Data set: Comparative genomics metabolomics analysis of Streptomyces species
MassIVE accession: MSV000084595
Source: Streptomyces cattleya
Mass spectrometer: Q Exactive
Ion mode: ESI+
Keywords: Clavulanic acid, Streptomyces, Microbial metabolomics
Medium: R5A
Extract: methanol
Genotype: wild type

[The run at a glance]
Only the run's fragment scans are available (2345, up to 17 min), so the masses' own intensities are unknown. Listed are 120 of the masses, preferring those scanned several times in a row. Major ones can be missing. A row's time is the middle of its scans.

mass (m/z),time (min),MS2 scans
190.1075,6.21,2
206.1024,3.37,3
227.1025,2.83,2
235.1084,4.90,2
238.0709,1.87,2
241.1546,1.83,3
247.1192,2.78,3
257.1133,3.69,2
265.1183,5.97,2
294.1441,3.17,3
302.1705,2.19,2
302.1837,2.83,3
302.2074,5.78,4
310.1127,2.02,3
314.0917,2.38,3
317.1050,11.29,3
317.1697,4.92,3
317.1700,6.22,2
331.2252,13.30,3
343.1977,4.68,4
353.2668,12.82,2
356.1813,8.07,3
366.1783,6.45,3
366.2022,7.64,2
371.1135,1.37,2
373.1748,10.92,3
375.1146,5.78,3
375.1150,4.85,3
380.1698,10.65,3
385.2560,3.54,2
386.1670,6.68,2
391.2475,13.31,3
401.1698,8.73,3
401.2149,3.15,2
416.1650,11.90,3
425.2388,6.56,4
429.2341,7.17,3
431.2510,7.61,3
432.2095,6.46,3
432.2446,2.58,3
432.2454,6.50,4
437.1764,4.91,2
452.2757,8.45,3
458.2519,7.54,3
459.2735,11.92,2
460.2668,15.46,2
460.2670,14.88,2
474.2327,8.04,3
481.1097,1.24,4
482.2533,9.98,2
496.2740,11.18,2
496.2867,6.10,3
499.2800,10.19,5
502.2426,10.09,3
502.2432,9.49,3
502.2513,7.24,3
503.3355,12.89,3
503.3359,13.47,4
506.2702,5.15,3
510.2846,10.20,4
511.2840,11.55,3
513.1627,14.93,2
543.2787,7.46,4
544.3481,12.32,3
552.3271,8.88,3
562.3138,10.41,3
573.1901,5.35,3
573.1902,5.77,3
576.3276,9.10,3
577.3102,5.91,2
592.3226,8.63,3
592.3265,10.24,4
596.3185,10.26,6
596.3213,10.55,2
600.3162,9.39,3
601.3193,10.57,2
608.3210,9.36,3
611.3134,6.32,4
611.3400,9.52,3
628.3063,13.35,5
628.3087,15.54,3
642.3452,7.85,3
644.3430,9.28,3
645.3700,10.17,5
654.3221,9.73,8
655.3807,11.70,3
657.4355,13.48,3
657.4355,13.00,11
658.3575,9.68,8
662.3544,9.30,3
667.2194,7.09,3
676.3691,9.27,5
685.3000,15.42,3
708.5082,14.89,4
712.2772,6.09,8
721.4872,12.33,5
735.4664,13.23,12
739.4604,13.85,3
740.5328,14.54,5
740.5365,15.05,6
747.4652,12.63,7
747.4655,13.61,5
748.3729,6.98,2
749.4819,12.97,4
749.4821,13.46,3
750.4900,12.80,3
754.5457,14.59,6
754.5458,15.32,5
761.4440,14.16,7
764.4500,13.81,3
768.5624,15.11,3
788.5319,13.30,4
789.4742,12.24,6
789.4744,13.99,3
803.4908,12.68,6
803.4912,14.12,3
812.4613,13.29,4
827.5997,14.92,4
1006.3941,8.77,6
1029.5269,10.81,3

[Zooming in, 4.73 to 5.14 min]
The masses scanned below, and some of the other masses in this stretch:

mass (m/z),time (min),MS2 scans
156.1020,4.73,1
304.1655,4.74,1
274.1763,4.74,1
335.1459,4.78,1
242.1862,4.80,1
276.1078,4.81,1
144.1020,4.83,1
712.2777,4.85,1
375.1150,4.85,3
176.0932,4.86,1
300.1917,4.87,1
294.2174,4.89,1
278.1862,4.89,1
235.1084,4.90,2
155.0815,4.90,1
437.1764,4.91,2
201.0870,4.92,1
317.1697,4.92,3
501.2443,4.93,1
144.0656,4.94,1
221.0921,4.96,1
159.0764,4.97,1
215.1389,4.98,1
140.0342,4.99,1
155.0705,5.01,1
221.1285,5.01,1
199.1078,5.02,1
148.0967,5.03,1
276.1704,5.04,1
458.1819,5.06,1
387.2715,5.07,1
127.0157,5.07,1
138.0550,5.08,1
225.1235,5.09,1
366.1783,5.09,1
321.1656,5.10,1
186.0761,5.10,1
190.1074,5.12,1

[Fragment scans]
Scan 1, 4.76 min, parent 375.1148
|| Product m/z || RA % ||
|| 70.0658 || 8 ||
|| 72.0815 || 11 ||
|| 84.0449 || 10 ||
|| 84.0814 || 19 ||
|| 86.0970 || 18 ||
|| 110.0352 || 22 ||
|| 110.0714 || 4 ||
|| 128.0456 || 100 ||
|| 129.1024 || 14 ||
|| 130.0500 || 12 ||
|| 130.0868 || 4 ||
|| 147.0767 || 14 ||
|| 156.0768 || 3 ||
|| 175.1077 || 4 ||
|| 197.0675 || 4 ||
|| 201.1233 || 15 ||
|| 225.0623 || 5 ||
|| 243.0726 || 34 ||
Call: Tentatively Nc1c(C(=O)NC(CC(=O)O)C(=O)O)ncn1C1OC(CO)C(O)C1O (C13H18N4O9, [M+H]+).
Peaks: 70.0658 C4H8N+; 72.0815 C4H10N+; 84.0449 C4H6NO+; 84.0814 C5H10N+; 86.0970 C5H12N+; 110.0352 C4H4N3O+; 110.0714 C5H8N3+; 128.0456 C4H6N3O2+; 129.1024 C6H13N2O+; 147.0767 C5H11N2O3+; 201.1233 C9H17N2O3+ (C4H2N2O6 lost); 225.0623 C8H9N4O4+ (C5H10O5 lost); 243.0726 C8H11N4O5+ (C5H8O4 lost)
Chance of each structure for C13H18N4O9 [M+H]+: Nc1c(C(=O)NC(CC(=O)O)C(=O)O)ncn1C1OC(CO)C(O)C1O (0.63); not listed (0.37)

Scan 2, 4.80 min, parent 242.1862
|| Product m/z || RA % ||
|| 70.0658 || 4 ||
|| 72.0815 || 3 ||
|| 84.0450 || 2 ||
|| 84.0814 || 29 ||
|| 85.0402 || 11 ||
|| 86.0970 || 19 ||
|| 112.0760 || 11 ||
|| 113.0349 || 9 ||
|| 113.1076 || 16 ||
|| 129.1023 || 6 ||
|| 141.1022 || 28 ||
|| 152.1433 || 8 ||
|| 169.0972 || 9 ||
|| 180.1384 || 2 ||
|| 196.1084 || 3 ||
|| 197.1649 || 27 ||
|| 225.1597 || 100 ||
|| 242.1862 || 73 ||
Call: Likely formula C12H23N3O2 ([M+H]+, ion C12H24N3O2+).
Peaks: 84.0814 C5H10N+ (C7H14N2O2 lost); 85.0402 C3H5N2O+ (C9H19NO lost); 86.0970 C5H12N+ (C7H12N2O2 lost); 112.0760 C6H10NO+ (C6H14N2O lost); 113.0349 C4H5N2O2+ (C8H19N lost); 113.1076 C6H13N2+ (C6H11NO2 lost); 129.1023 C6H13N2O+ (C6H11NO lost); 141.1022 C7H13N2O+ (C5H11NO lost); 152.1433 C10H18N+ (C2H6N2O2 lost); 169.0972 C8H13N2O2+ (C4H11N lost); 197.1649 C11H21N2O+ (CH3NO lost); 225.1597 C12H21N2O2+ (NH3 lost); 242.1862 C12H24N3O2+ precursor
Chance of each structure for C12H23N3O2 [M+H]+: 3-(4-aminobutyl)-6-(2-methylpropyl)piperazine-2,5-dione, CC(C)CC1NC(=O)C(CCCCN)NC1=O (0.40); 3-(4-aminobutyl)-6-[(2S)-butan-2-yl]piperazine-2,5-dione, CCC(C)C1NC(=O)C(CCCCN)NC1=O (in silico) (0.10); not listed (0.50)

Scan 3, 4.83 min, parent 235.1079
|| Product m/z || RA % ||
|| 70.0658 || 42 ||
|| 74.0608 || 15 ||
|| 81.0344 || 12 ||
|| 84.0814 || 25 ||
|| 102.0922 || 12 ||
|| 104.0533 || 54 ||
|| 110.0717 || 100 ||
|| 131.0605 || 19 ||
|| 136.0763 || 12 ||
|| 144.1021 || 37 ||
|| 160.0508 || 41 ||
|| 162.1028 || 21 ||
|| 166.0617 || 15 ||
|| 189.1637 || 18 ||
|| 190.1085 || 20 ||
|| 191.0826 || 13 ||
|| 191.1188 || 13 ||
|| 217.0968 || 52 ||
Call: The ion is C12H15N2O3+. A better scan would help confirm this.

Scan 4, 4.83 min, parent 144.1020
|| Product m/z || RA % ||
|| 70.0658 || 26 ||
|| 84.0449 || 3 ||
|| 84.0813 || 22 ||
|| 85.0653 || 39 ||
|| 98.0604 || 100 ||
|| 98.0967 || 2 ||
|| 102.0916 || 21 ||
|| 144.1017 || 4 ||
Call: The ion is C7H14NO2+.
Peaks: 70.0658 C4H8N+ (C3H6O2 lost); 84.0813 C5H10N+ (C2H4O2 lost); 85.0653 C5H9O+ (C2H5NO lost); 98.0604 C5H8NO+ (C2H6O lost); 102.0916 C5H12NO+ (C2H2O lost); 144.1017 C7H14NO2+ precursor

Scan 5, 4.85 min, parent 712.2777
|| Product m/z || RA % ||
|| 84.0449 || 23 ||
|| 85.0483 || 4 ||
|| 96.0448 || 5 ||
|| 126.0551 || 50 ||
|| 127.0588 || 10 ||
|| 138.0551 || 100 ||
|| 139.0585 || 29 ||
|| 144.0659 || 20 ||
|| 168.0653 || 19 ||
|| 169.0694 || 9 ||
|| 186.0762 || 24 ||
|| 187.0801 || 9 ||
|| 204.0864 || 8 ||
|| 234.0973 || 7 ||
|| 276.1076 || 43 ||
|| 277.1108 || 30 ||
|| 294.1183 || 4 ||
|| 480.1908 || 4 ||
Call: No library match. No formula scored well. Low-mass fragments fit 168.0653 C8H10NO3+, 144.0659 C6H10NO3+, 138.0551 C7H8NO2+, 126.0551 C6H8NO2+, 96.0448 C5H6NO+, 84.0449 C4H6NO+.

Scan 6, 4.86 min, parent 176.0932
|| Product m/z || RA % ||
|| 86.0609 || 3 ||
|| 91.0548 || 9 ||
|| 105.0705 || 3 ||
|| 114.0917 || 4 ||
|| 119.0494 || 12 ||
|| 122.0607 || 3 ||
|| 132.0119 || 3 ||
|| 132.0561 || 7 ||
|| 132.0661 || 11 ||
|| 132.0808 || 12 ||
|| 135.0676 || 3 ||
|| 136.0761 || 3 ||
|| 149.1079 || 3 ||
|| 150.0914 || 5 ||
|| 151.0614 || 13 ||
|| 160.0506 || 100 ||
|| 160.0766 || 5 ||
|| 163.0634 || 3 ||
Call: Ion formula probably C8H10N5+. This spectrum alone may not be enough to confirm it. Much of the strong signal is not assigned to this ion.

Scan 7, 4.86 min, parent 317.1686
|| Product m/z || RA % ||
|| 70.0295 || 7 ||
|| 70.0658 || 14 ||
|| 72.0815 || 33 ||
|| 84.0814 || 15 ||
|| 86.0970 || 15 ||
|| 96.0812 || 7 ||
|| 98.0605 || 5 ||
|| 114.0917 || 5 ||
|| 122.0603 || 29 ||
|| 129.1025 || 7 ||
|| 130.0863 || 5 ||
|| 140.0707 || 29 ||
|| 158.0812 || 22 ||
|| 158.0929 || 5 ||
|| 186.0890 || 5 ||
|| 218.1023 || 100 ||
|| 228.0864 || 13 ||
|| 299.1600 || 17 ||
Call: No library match. No formula scored well. Low-mass fragments fit 158.0929 C6H12N3O2+, 130.0863 C6H12NO2+, 129.1025 C6H13N2O+, 122.0603 C7H8NO+, 114.0917 C6H12NO+, 98.0605 C5H8NO+, 96.0812 C6H10N+, 86.0970 C5H12N+, 84.0814 C5H10N+.

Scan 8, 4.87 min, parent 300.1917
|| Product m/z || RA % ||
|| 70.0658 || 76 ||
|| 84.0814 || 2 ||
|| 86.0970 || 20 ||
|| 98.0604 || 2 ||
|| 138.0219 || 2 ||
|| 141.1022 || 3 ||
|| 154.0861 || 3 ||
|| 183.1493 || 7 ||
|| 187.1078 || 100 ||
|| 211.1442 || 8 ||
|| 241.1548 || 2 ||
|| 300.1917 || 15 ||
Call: Likely formula C14H25N3O4 ([M+H]+, ion C14H26N3O4+). Likely class: Carboxylic acids and derivatives.
Peaks: 70.0658 C4H8N+; 86.0970 C5H12N+; 183.1493 C10H19N2O+ (C4H7NO3 lost); 187.1078 C8H15N2O3+ (C6H11NO lost); 211.1442 C11H19N2O2+ (C3H7NO2 lost); 300.1917 C14H26N3O4+ precursor
Chance of each structure for C14H25N3O4 [M+H]+: Ile-Pro-Ala, CCC(C)C(N)C(=O)N1CCCC1C(=O)NC(C)C(=O)O (0.16); Leu-Pro-Ala, CC(C)CC(N)C(=O)N1CCCC1C(=O)NC(C)C(=O)O (0.11); not listed (0.73)

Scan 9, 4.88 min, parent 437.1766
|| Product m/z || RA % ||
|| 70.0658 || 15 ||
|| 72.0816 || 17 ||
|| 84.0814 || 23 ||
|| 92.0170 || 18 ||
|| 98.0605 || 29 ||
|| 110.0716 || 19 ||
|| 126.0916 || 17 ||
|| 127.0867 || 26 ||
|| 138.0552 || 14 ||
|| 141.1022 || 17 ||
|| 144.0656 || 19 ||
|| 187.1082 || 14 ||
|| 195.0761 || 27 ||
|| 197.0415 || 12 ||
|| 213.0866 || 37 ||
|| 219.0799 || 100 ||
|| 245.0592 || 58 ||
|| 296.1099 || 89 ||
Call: [M+H]+ of C17H28N2O11; a weak lead is (NAG)(anMUR)-None, CC(=O)NC1C(OC2C3COC(O3)C(N)C2OC(C)C(=O)O)OC(CO)C(O)C1O or something close to it. A better scan would help confirm this.
Peaks: 70.0658 C4H8N+; 72.0816 C4H10N+; 84.0814 C5H10N+; 98.0605 C5H8NO+; 126.0916 C7H12NO+; 127.0867 C6H11N2O+; 138.0552 C7H8NO2+; 141.1022 C7H13N2O+; 144.0656 C6H10NO3+; 187.1082 C8H15N2O3+; 195.0761 C9H11N2O3+; 197.0415 C4H9N2O7+; 213.0866 C9H13N2O4+; 219.0799 C16H11O+
Chance of each structure for C17H28N2O11 [M+H]+: (NAG)(anMUR)-None, CC(=O)NC1C(OC2C3COC(O3)C(N)C2OC(C)C(=O)O)OC(CO)C(O)C1O (0.16); not listed (0.84)

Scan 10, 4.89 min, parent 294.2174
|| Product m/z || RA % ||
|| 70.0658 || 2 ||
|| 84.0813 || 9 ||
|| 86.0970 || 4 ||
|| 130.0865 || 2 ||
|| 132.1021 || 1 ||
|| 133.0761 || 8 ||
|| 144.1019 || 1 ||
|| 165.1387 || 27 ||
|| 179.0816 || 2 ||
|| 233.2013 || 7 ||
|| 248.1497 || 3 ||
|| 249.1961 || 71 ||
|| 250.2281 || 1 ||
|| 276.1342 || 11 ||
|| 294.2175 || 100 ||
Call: Likely formula C16H27N3O2 ([M+H]+, ion C16H28N3O2+).
Peaks: 84.0813 C5H10N+; 86.0970 C5H12N+; 133.0761 C8H9N2+ (C8H19NO2 lost); 165.1387 C10H17N2+ (C6H11NO2 lost); 233.2013 C15H25N2+ (CH3NO2 lost); 249.1961 C15H25N2O+ (CH3NO lost); 294.2175 C16H28N3O2+ precursor

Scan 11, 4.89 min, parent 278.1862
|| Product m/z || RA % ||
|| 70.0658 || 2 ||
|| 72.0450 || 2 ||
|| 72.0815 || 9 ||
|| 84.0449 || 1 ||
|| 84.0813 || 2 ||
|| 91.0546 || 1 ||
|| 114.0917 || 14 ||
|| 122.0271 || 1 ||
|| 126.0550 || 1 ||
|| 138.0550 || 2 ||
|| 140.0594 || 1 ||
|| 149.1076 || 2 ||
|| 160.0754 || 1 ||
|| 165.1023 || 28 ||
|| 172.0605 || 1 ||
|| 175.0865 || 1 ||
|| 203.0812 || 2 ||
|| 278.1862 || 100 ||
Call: Ion formula probably C15H24N3O2+.
Peaks: 70.0658 C4H8N+; 72.0450 C3H6NO+; 72.0815 C4H10N+; 84.0813 C5H10N+ (C10H14N2O2 lost); 114.0917 C6H12NO+ (C9H12N2O lost); 126.0550 C6H8NO2+ (C9H16N2 lost); 138.0550 C7H8NO2+ (C8H16N2 lost); 149.1076 C9H13N2+ (C6H11NO2 lost); 165.1023 C9H13N2O+ (C6H11NO lost); 278.1862 C15H24N3O2+ precursor

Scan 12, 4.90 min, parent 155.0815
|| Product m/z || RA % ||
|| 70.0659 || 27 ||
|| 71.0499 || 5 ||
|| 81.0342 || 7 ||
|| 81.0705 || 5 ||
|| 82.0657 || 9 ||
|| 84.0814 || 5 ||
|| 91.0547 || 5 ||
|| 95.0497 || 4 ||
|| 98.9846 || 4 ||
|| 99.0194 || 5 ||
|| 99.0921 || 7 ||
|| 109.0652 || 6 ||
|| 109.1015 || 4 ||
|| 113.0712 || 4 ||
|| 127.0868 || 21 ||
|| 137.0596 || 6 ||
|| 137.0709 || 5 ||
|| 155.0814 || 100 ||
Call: [M+H]+ of C7H10N2O2; probably Cyclo-prolylglycine, O=C1NCC(=O)N2CCCC12 or a near isomer. Likely class: Carboxylic acids and derivatives.
Peaks: 70.0659 C4H8N+ (C3H3NO2 lost); 71.0499 C4H7O+ (C3H4N2O lost); 81.0342 C5H5O+ (C2H6N2O lost); 81.0705 C6H9+ (CH2N2O2 lost); 82.0657 C5H8N+ (C2H3NO2 lost); 84.0814 C5H10N+ (C2HNO2 lost); 95.0497 C6H7O+ (CH4N2O lost); 99.0194 C3H3N2O2+ (C4H8 lost); 99.0921 C5H11N2+ (C2O2 lost); 113.0712 C5H9N2O+ (C2H2O lost); 127.0868 C6H11N2O+ (CO lost); 137.0709 C7H9N2O+ (H2O lost); 155.0814 C7H11N2O2+ precursor
Chance of each structure for C7H10N2O2 [M+H]+: Cyclo-prolylglycine, O=C1NCC(=O)N2CCCC12 (0.39); 3-prop-2-enylpiperazine-2,5-dione, C=CCC1NC(=O)CNC1=O (0.11); 3-prop-1-en-2-ylpiperazine-2,5-dione, C=C(C)C1NC(=O)CNC1=O (0.06); not listed (0.44)

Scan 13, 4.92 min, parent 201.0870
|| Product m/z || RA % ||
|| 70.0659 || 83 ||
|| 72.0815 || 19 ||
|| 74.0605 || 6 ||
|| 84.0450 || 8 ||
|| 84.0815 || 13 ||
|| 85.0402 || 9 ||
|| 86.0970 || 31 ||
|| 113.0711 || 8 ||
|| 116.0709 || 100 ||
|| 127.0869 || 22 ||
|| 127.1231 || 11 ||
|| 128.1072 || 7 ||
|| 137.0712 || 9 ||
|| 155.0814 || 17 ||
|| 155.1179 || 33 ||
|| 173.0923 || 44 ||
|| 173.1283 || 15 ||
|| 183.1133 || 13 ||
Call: Likely formula C8H12N2O4 ([M+H]+, ion C8H13N2O4+). Likely class: Carboxylic acids and derivatives.
Peaks: 70.0659 C4H8N+ (C4H5NO4 lost); 72.0815 C4H10N+ (C4H3NO4 lost); 74.0605 C3H8NO+ (C5H5NO3 lost); 84.0450 C4H6NO+ (C4H7NO3 lost); 84.0815 C5H10N+ (C3H3NO4 lost); 85.0402 C3H5N2O+ (C5H8O3 lost); 86.0970 C5H12N+ (C3HNO4 lost); 113.0711 C5H9N2O+ (C3H4O3 lost); 116.0709 C5H10NO2+ (C3H3NO2 lost); 127.0869 C6H11N2O+ (C2H2O3 lost); 137.0712 C7H9N2O+ (CH2O2 + H2O lost); 155.0814 C7H11N2O2+ (CH2O2 lost); 173.0923 C7H13N2O3+ (CO lost)

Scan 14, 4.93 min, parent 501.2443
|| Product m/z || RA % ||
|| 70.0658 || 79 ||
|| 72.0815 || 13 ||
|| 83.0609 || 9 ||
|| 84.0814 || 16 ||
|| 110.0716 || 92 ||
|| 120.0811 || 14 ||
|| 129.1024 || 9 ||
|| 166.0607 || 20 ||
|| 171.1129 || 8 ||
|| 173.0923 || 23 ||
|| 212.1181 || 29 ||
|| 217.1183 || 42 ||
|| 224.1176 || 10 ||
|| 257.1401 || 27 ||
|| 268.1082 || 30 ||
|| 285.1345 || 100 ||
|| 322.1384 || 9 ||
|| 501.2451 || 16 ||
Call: Ion formula probably C24H33N6O6+. This spectrum alone may not be enough to confirm it.
Peaks: 70.0658 C4H8N+; 72.0815 C4H10N+; 83.0609 C4H7N2+; 84.0814 C5H10N+; 110.0716 C5H8N3+; 120.0811 C8H10N+; 129.1024 C6H13N2O+; 166.0607 C7H8N3O2+; 171.1129 C8H15N2O2+; 173.0923 C7H13N2O3+; 212.1181 C13H14N3+; 217.1183 C9H17N2O4+; 224.1176 C14H14N3+; 257.1401 C14H17N4O+; 268.1082 C15H14N3O2+; 501.2451 C24H33N6O6+ precursor
Chance of each structure for C24H32N6O6 [M+H]+: CC(O)C(NC(=O)C(N)Cc1cnc[nH]1)C(=O)N1CCCC1C(=O)NC(Cc1ccccc1)C(=O)O (in silico) (0.11); not listed (0.89)

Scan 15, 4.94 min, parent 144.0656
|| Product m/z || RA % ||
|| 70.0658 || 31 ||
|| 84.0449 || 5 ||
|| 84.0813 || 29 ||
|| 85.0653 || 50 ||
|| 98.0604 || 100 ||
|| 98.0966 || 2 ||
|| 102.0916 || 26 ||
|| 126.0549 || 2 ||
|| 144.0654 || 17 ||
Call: The ion is C6H10NO3+.
Peaks: 70.0658 C4H8N+ (C2H2O3 lost); 84.0449 C4H6NO+ (C2H4O2 lost); 85.0653 C5H9O+ (CHNO2 lost); 98.0604 C5H8NO+ (CH2O2 lost); 144.0654 C6H10NO3+ precursor
Chance of each structure for C6H11NO4 [M+H-H2O]+: Aminoadipate, NC(CCCC(=O)O)C(=O)O (0.08); 2-Amino-3-methylpentanedioic acid, CC(CC(=O)O)C(N)C(=O)O (0.05); not listed (0.87)

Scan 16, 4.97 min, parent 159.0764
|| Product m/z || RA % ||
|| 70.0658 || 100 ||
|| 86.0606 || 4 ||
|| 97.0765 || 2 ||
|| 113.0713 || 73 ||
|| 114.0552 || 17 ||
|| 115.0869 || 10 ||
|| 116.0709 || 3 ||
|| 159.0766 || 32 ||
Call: Likely formula C6H10N2O3 ([M+H]+, ion C6H11N2O3+). Likely class: Carboxylic acids and derivatives.
Peaks: 70.0658 C4H8N+ (C2H3NO3 lost); 86.0606 C4H8NO+ (C2H3NO2 lost); 113.0713 C5H9N2O+ (CH2O2 lost); 114.0552 C5H8NO2+ (CH3NO lost); 115.0869 C5H11N2O+ (CO2 lost); 159.0766 C6H11N2O3+ precursor
Chance of each structure for C6H10N2O3 [M+H]+: NC(CCCN=C=O)C(=O)O (in silico) (0.09); 2-oxo-1,3-diazepane-4-carboxylic acid, O=C1NCCCC(C(=O)O)N1 (0.07); not listed (0.84)

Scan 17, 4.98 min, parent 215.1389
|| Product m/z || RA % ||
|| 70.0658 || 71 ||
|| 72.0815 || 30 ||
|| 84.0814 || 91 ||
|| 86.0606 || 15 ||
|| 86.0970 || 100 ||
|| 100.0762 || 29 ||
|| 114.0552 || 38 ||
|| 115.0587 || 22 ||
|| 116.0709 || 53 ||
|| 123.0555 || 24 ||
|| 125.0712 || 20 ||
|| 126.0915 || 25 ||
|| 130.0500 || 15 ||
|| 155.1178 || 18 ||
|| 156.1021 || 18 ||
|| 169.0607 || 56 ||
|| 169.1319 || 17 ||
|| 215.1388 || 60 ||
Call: Likely formula C10H18N2O3 ([M+H]+, ion C10H19N2O3+).
Peaks: 70.0658 C4H8N+ (C6H11NO3 lost); 72.0815 C4H10N+ (C6H9NO3 lost); 84.0814 C5H10N+ (C5H9NO3 lost); 86.0606 C4H8NO+ (C6H11NO2 lost); 86.0970 C5H12N+ (C5H7NO3 lost); 100.0762 C5H10NO+ (C5H9NO2 lost); 114.0552 C5H8NO2+ (C5H11NO lost); 116.0709 C5H10NO2+ (C5H9NO lost); 125.0712 C6H9N2O+ (C4H10O2 lost); 126.0915 C7H12NO+ (C3H7NO2 lost); 130.0500 C5H8NO3+ (C5H11N lost); 155.1178 C8H15N2O+ (C2H4O2 lost); 156.1021 C8H14NO2+ (C2H5NO lost); 215.1388 C10H19N2O3+ precursor

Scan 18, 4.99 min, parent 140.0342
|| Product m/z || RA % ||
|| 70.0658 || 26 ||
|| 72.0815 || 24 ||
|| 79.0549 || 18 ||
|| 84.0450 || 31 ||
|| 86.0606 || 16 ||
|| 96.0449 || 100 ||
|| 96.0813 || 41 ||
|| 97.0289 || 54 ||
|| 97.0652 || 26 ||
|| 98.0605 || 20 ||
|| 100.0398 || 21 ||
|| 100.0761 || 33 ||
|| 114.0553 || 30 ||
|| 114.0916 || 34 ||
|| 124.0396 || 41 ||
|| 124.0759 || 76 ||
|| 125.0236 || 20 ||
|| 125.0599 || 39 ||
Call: The ion is C6H6NO3+. A better scan would help confirm this. Much of the strong signal is not assigned to this ion.

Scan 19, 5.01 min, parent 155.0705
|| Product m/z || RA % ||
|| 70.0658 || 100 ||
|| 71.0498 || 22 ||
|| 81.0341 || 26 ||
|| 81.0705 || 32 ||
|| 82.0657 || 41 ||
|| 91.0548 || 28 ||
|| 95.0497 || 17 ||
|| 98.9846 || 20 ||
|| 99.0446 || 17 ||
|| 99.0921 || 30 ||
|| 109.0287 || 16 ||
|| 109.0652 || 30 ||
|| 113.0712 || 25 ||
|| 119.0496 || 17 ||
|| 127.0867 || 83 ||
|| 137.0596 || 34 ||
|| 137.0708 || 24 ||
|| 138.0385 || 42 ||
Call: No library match. No formula scored well. Precursor loses H2O to 137.0596, CH2O2 to 109.0652, CH2O2 + H2O to 91.0548, C2H2O3 to 81.0705. Low-mass fragments fit 113.0712 C5H9N2O+, 109.0652 C7H9O+, 109.0287 C6H5O2+, 99.0446 C5H7O2+, 95.0497 C6H7O+, 91.0548 C7H7+, 82.0657 C5H8N+, 81.0705 C6H9+.

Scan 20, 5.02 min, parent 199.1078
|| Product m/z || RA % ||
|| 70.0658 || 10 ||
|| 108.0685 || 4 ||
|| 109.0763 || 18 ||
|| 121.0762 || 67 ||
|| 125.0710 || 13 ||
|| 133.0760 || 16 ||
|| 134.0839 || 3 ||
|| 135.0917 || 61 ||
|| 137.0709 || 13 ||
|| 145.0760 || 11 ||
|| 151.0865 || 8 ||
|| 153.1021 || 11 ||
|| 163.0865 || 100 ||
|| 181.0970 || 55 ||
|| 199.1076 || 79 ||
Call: Likely formula C9H14N2O3 ([M+H]+, ion C9H15N2O3+). Likely class: Diazines.
Peaks: 70.0658 C4H8N+ (C5H7NO3 lost); 109.0763 C6H9N2+ (C3H6O3 lost); 121.0762 C7H9N2+ (C2H6O3 lost); 125.0710 C6H9N2O+ (C3H6O2 lost); 133.0760 C8H9N2+; 135.0917 C8H11N2+ (CH2O2 + H2O lost); 137.0709 C7H9N2O+ (C2H6O2 lost); 145.0760 C9H9N2+ (3 H2O lost); 151.0865 C8H11N2O+ (CH4O2 lost); 153.1021 C8H13N2O+ (CH2O2 lost); 163.0865 C9H11N2O+ (2 H2O lost); 181.0970 C9H13N2O2+ (H2O lost); 199.1076 C9H15N2O3+ precursor
Chance of each structure for C9H14N2O3 [M+H]+: 2-Methyl-3-(2',3',4'-trihydroxybutyl)pyrazine, Cc1nccnc1CC(O)C(O)CO (0.26); 4-(6-methylpyrazin-2-yl)butane-1,2,3-triol, Cc1cncc(CC(O)C(O)CO)n1 (0.22); not listed (0.52)

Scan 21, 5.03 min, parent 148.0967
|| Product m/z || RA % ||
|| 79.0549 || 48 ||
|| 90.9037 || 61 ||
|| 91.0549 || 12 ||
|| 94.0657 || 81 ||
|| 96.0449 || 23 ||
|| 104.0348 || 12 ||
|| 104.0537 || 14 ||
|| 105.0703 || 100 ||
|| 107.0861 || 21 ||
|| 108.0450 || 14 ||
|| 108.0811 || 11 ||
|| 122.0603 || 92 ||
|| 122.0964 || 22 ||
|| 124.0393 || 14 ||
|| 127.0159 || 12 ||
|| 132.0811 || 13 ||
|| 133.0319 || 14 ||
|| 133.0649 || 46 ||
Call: The ion is C6H14NO3+. Much of the strong signal is not assigned to this ion.

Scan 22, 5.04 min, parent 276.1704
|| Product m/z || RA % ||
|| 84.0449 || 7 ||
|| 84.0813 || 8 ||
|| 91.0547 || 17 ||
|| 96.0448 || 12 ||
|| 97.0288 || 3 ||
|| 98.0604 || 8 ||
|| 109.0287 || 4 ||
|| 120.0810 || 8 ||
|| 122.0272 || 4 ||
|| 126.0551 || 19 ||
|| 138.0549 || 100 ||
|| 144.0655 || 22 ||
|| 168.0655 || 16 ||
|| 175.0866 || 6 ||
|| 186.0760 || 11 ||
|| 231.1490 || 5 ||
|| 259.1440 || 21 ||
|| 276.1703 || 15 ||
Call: Likely formula C15H21N3O2 ([M+H]+, ion C15H22N3O2+). Likely class: Carboxylic acids and derivatives. A better scan would help confirm this.
Peaks: 84.0449 C4H6NO+ (C11H16N2O lost); 84.0813 C5H10N+ (C10H12N2O2 lost); 91.0547 C7H7+ (C8H15N3O2 lost); 96.0448 C5H6NO+ (C10H16N2O lost); 98.0604 C5H8NO+ (C10H14N2O lost); 109.0287 C6H5O2+ (C9H17N3 lost); 120.0810 C8H10N+ (C7H12N2O2 lost); 126.0551 C6H8NO2+ (C9H14N2 lost); 138.0549 C7H8NO2+ (C8H14N2 lost); 175.0866 C10H11N2O+ (C5H11NO lost); 231.1490 C14H19N2O+ (CH3NO lost); 259.1440 C15H19N2O2+ (NH3 lost); 276.1703 C15H22N3O2+ precursor
Chance of each structure for C15H21N3O2 [M+H]+: 3-(4-aminobutyl)-6-benzylpiperazine-2,5-dione, NCCCCC1NC(=O)C(Cc2ccccc2)NC1=O (0.15); CC(C)(N)CC1NC(=O)C(Cc2ccccc2)NC1=O (in silico) (0.04); not listed (0.81)

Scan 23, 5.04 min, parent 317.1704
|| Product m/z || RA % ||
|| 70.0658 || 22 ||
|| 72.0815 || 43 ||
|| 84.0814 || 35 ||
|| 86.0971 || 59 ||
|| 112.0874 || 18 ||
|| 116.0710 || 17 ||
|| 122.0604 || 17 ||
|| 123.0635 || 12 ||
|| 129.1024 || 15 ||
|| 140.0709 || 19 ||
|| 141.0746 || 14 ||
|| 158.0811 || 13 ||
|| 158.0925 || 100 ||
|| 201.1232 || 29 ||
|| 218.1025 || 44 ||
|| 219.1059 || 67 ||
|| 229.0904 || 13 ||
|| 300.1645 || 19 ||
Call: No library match. No formula scored well. Low-mass fragments fit 158.0925 C6H12N3O2+, 158.0811 C7H12NO3+, 140.0709 C7H10NO2+, 129.1024 C6H13N2O+, 122.0604 C7H8NO+, 116.0710 C5H10NO2+, 112.0874 C5H10N3+, 86.0971 C5H12N+, 84.0814 C5H10N+.

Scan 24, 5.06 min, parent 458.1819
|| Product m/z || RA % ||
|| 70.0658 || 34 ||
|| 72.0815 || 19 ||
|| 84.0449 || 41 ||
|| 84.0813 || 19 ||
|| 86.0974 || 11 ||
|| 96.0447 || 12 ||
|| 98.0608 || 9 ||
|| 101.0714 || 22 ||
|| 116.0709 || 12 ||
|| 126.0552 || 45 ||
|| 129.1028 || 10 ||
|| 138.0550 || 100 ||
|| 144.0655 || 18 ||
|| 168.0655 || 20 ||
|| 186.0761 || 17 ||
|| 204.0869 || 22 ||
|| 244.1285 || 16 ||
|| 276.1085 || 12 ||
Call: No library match. No formula scored well. Low-mass fragments fit 168.0655 C8H10NO3+, 144.0655 C6H10NO3+, 138.0550 C7H8NO2+, 129.1028 C6H13N2O+, 126.0552 C6H8NO2+, 116.0709 C5H10NO2+, 101.0714 C4H9N2O+, 96.0447 C5H6NO+, 84.0813 C5H10N+, 84.0449 C4H6NO+.

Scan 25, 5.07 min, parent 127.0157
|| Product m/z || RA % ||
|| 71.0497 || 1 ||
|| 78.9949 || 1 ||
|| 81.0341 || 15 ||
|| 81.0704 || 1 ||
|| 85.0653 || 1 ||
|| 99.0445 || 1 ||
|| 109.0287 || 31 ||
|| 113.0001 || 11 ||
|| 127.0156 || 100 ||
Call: The ion is C2H8O4P+.

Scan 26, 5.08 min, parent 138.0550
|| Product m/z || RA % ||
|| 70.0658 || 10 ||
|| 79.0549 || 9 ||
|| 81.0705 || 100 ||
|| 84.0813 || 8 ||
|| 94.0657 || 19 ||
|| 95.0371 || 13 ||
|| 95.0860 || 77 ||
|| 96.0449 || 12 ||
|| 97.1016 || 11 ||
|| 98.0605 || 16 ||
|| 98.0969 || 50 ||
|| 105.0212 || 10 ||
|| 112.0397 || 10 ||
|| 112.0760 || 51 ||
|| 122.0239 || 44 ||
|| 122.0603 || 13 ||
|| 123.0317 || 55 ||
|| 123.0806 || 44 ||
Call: The ion is C7H8NO2+. Possibly formed in the source. Much of the strong signal is not assigned to this ion.

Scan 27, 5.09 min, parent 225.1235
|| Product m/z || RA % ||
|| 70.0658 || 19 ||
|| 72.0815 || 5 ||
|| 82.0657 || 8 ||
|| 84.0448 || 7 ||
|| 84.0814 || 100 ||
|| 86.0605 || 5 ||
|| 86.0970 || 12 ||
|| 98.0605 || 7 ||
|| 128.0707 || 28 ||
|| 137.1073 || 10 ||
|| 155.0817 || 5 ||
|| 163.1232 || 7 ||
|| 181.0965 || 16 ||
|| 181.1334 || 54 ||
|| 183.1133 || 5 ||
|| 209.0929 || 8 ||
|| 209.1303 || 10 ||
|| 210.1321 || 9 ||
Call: Likely formula C11H16N2O3 ([M+H]+, ion C11H17N2O3+).
Peaks: 70.0658 C4H8N+ (C7H9NO3 lost); 72.0815 C4H10N+ (C7H7NO3 lost); 82.0657 C5H8N+ (C6H9NO3 lost); 84.0448 C4H6NO+ (C7H11NO2 lost); 84.0814 C5H10N+ (C6H7NO3 lost); 86.0605 C4H8NO+ (C7H9NO2 lost); 86.0970 C5H12N+ (C6H5NO3 lost); 98.0605 C5H8NO+ (C6H9NO2 lost); 128.0707 C6H10NO2+ (C5H7NO lost); 137.1073 C8H13N2+ (C3H4O3 lost); 155.0817 C7H11N2O2+ (C4H6O lost); 163.1232 C10H15N2+ (CH2O3 lost); 181.1334 C10H17N2O+ (CO2 lost); 183.1133 C9H15N2O2+ (C2H2O lost); 209.0929 C10H13N2O3+ (CH4 lost)
Chance of each structure for C11H16N2O3 [M+H]+: O=C=C1CCCN1CC1CCCN1C(=O)O (0.18); not listed (0.82)

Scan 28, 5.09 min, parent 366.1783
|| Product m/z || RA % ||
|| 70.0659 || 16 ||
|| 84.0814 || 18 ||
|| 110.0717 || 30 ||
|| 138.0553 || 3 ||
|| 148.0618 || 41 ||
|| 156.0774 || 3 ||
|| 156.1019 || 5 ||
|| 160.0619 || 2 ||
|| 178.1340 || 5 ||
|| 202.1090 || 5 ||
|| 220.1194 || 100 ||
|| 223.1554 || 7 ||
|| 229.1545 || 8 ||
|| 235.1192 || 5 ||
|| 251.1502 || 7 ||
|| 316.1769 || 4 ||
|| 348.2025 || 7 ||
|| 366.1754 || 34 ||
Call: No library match. No formula scored well. Low-mass fragments fit 156.1019 C8H14NO2+, 148.0618 C6H6N5+, 110.0717 C5H8N3+, 84.0814 C5H10N+.

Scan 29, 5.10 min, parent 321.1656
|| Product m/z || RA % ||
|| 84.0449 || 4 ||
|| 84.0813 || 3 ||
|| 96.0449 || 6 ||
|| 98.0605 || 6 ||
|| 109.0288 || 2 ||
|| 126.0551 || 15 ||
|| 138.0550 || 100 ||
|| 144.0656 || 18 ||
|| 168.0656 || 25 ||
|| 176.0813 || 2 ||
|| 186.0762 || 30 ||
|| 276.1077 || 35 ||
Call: The ion is C13H25N2O7+. Likely class: Organooxygen compounds.
Peaks: 84.0449 C4H6NO+; 96.0449 C5H6NO+; 98.0605 C5H8NO+; 126.0551 C6H8NO2+ (C7H17NO5 lost); 138.0550 C7H8NO2+; 144.0656 C6H10NO3+ (C7H15NO4 lost); 168.0656 C8H10NO3+; 186.0762 C8H12NO4+ (C5H13NO3 lost); 276.1077 C11H18NO7+ (C2H7N lost)

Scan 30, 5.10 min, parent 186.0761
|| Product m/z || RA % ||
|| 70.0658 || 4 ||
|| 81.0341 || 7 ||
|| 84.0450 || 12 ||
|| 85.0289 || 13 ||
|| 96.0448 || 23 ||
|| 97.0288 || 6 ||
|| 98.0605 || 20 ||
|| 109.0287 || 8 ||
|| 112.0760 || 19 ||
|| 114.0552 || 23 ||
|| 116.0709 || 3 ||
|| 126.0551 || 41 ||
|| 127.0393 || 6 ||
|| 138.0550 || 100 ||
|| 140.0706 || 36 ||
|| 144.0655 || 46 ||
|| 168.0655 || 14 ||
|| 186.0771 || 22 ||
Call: The ion is C8H12NO4+. Likely class: Organooxygen compounds.
Peaks: 70.0658 C4H8N+ (C4H4O4 lost); 81.0341 C5H5O+ (C3H7NO3 lost); 84.0450 C4H6NO+ (C4H6O3 lost); 85.0289 C4H5O2+ (C4H7NO2 lost); 96.0448 C5H6NO+ (C3H6O3 lost); 97.0288 C5H5O2+ (C3H7NO2 lost); 98.0605 C5H8NO+ (C3H4O3 lost); 109.0287 C6H5O2+ (C2H7NO2 lost); 112.0760 C6H10NO+ (C2H2O3 lost); 114.0552 C5H8NO2+ (C3H4O2 lost); 126.0551 C6H8NO2+ (C2H4O2 lost); 127.0393 C6H7O3+ (C2H5NO lost); 138.0550 C7H8NO2+ (CH4O2 lost); 140.0706 C7H10NO2+ (CH2O2 lost); 144.0655 C6H10NO3+ (C2H2O lost); 168.0655 C8H10NO3+ (H2O lost); 186.0771 C8H12NO4+ precursor

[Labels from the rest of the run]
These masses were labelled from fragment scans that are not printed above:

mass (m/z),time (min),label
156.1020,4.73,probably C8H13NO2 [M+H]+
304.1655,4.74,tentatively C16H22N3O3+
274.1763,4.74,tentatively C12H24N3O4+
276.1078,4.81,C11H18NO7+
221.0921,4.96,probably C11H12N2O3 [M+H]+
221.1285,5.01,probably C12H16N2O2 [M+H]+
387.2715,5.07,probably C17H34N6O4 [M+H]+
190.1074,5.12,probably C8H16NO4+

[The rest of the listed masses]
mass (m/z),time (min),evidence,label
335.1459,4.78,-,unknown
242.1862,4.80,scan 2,probably C12H23N3O2 [M+H]+
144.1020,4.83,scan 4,C7H14NO2+
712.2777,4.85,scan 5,unknown
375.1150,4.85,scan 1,"tentatively Nc1c(C(=O)NC(CC(=O)O)C(=O)O)ncn1C1OC(CO)C(O)C1O, C13H18N4O9 [M+H]+"
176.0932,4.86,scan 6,tentatively C8H10N5+ (the spectrum may be mixed)
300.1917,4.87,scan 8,probably C14H25N3O4 [M+H]+
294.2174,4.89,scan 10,probably C16H27N3O2 [M+H]+
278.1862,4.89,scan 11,tentatively C15H24N3O2+
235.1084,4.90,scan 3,probably C12H15N2O3+
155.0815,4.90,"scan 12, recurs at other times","likely Cyclo-prolylglycine or an isomer, C7H10N2O2 [M+H]+ (perhaps background, or a peak's tail)"
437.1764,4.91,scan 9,"tentatively (NAG)(anMUR)-None or an isomer, C17H28N2O11 [M+H]+"
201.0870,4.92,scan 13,probably C8H12N2O4 [M+H]+
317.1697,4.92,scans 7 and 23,unknown
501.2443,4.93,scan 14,tentatively C24H33N6O6+
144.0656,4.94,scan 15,C6H10NO3+
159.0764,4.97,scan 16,probably C6H10N2O3 [M+H]+
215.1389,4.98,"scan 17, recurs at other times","probably C10H18N2O3 [M+H]+ (perhaps background, or a peak's tail)"
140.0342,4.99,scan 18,probably C6H6NO3+ (the spectrum may be mixed)
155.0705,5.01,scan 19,unknown
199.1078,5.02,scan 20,probably C9H14N2O3 [M+H]+
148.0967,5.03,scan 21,probably C6H14NO3+ (the spectrum may be mixed)
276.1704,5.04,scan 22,probably C15H21N3O2 [M+H]+
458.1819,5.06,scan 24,unknown
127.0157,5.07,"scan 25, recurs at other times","probably C2H8O4P+ (perhaps background, or a peak's tail)"
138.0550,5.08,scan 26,probably C7H8NO2+ (the spectrum may be mixed)
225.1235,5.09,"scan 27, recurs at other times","probably C11H16N2O3 [M+H]+ (perhaps background, or a peak's tail)"
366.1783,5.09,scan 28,unknown
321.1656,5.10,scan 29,C13H25N2O7+
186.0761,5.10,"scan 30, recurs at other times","C8H12NO4+ (perhaps background, or a peak's tail)"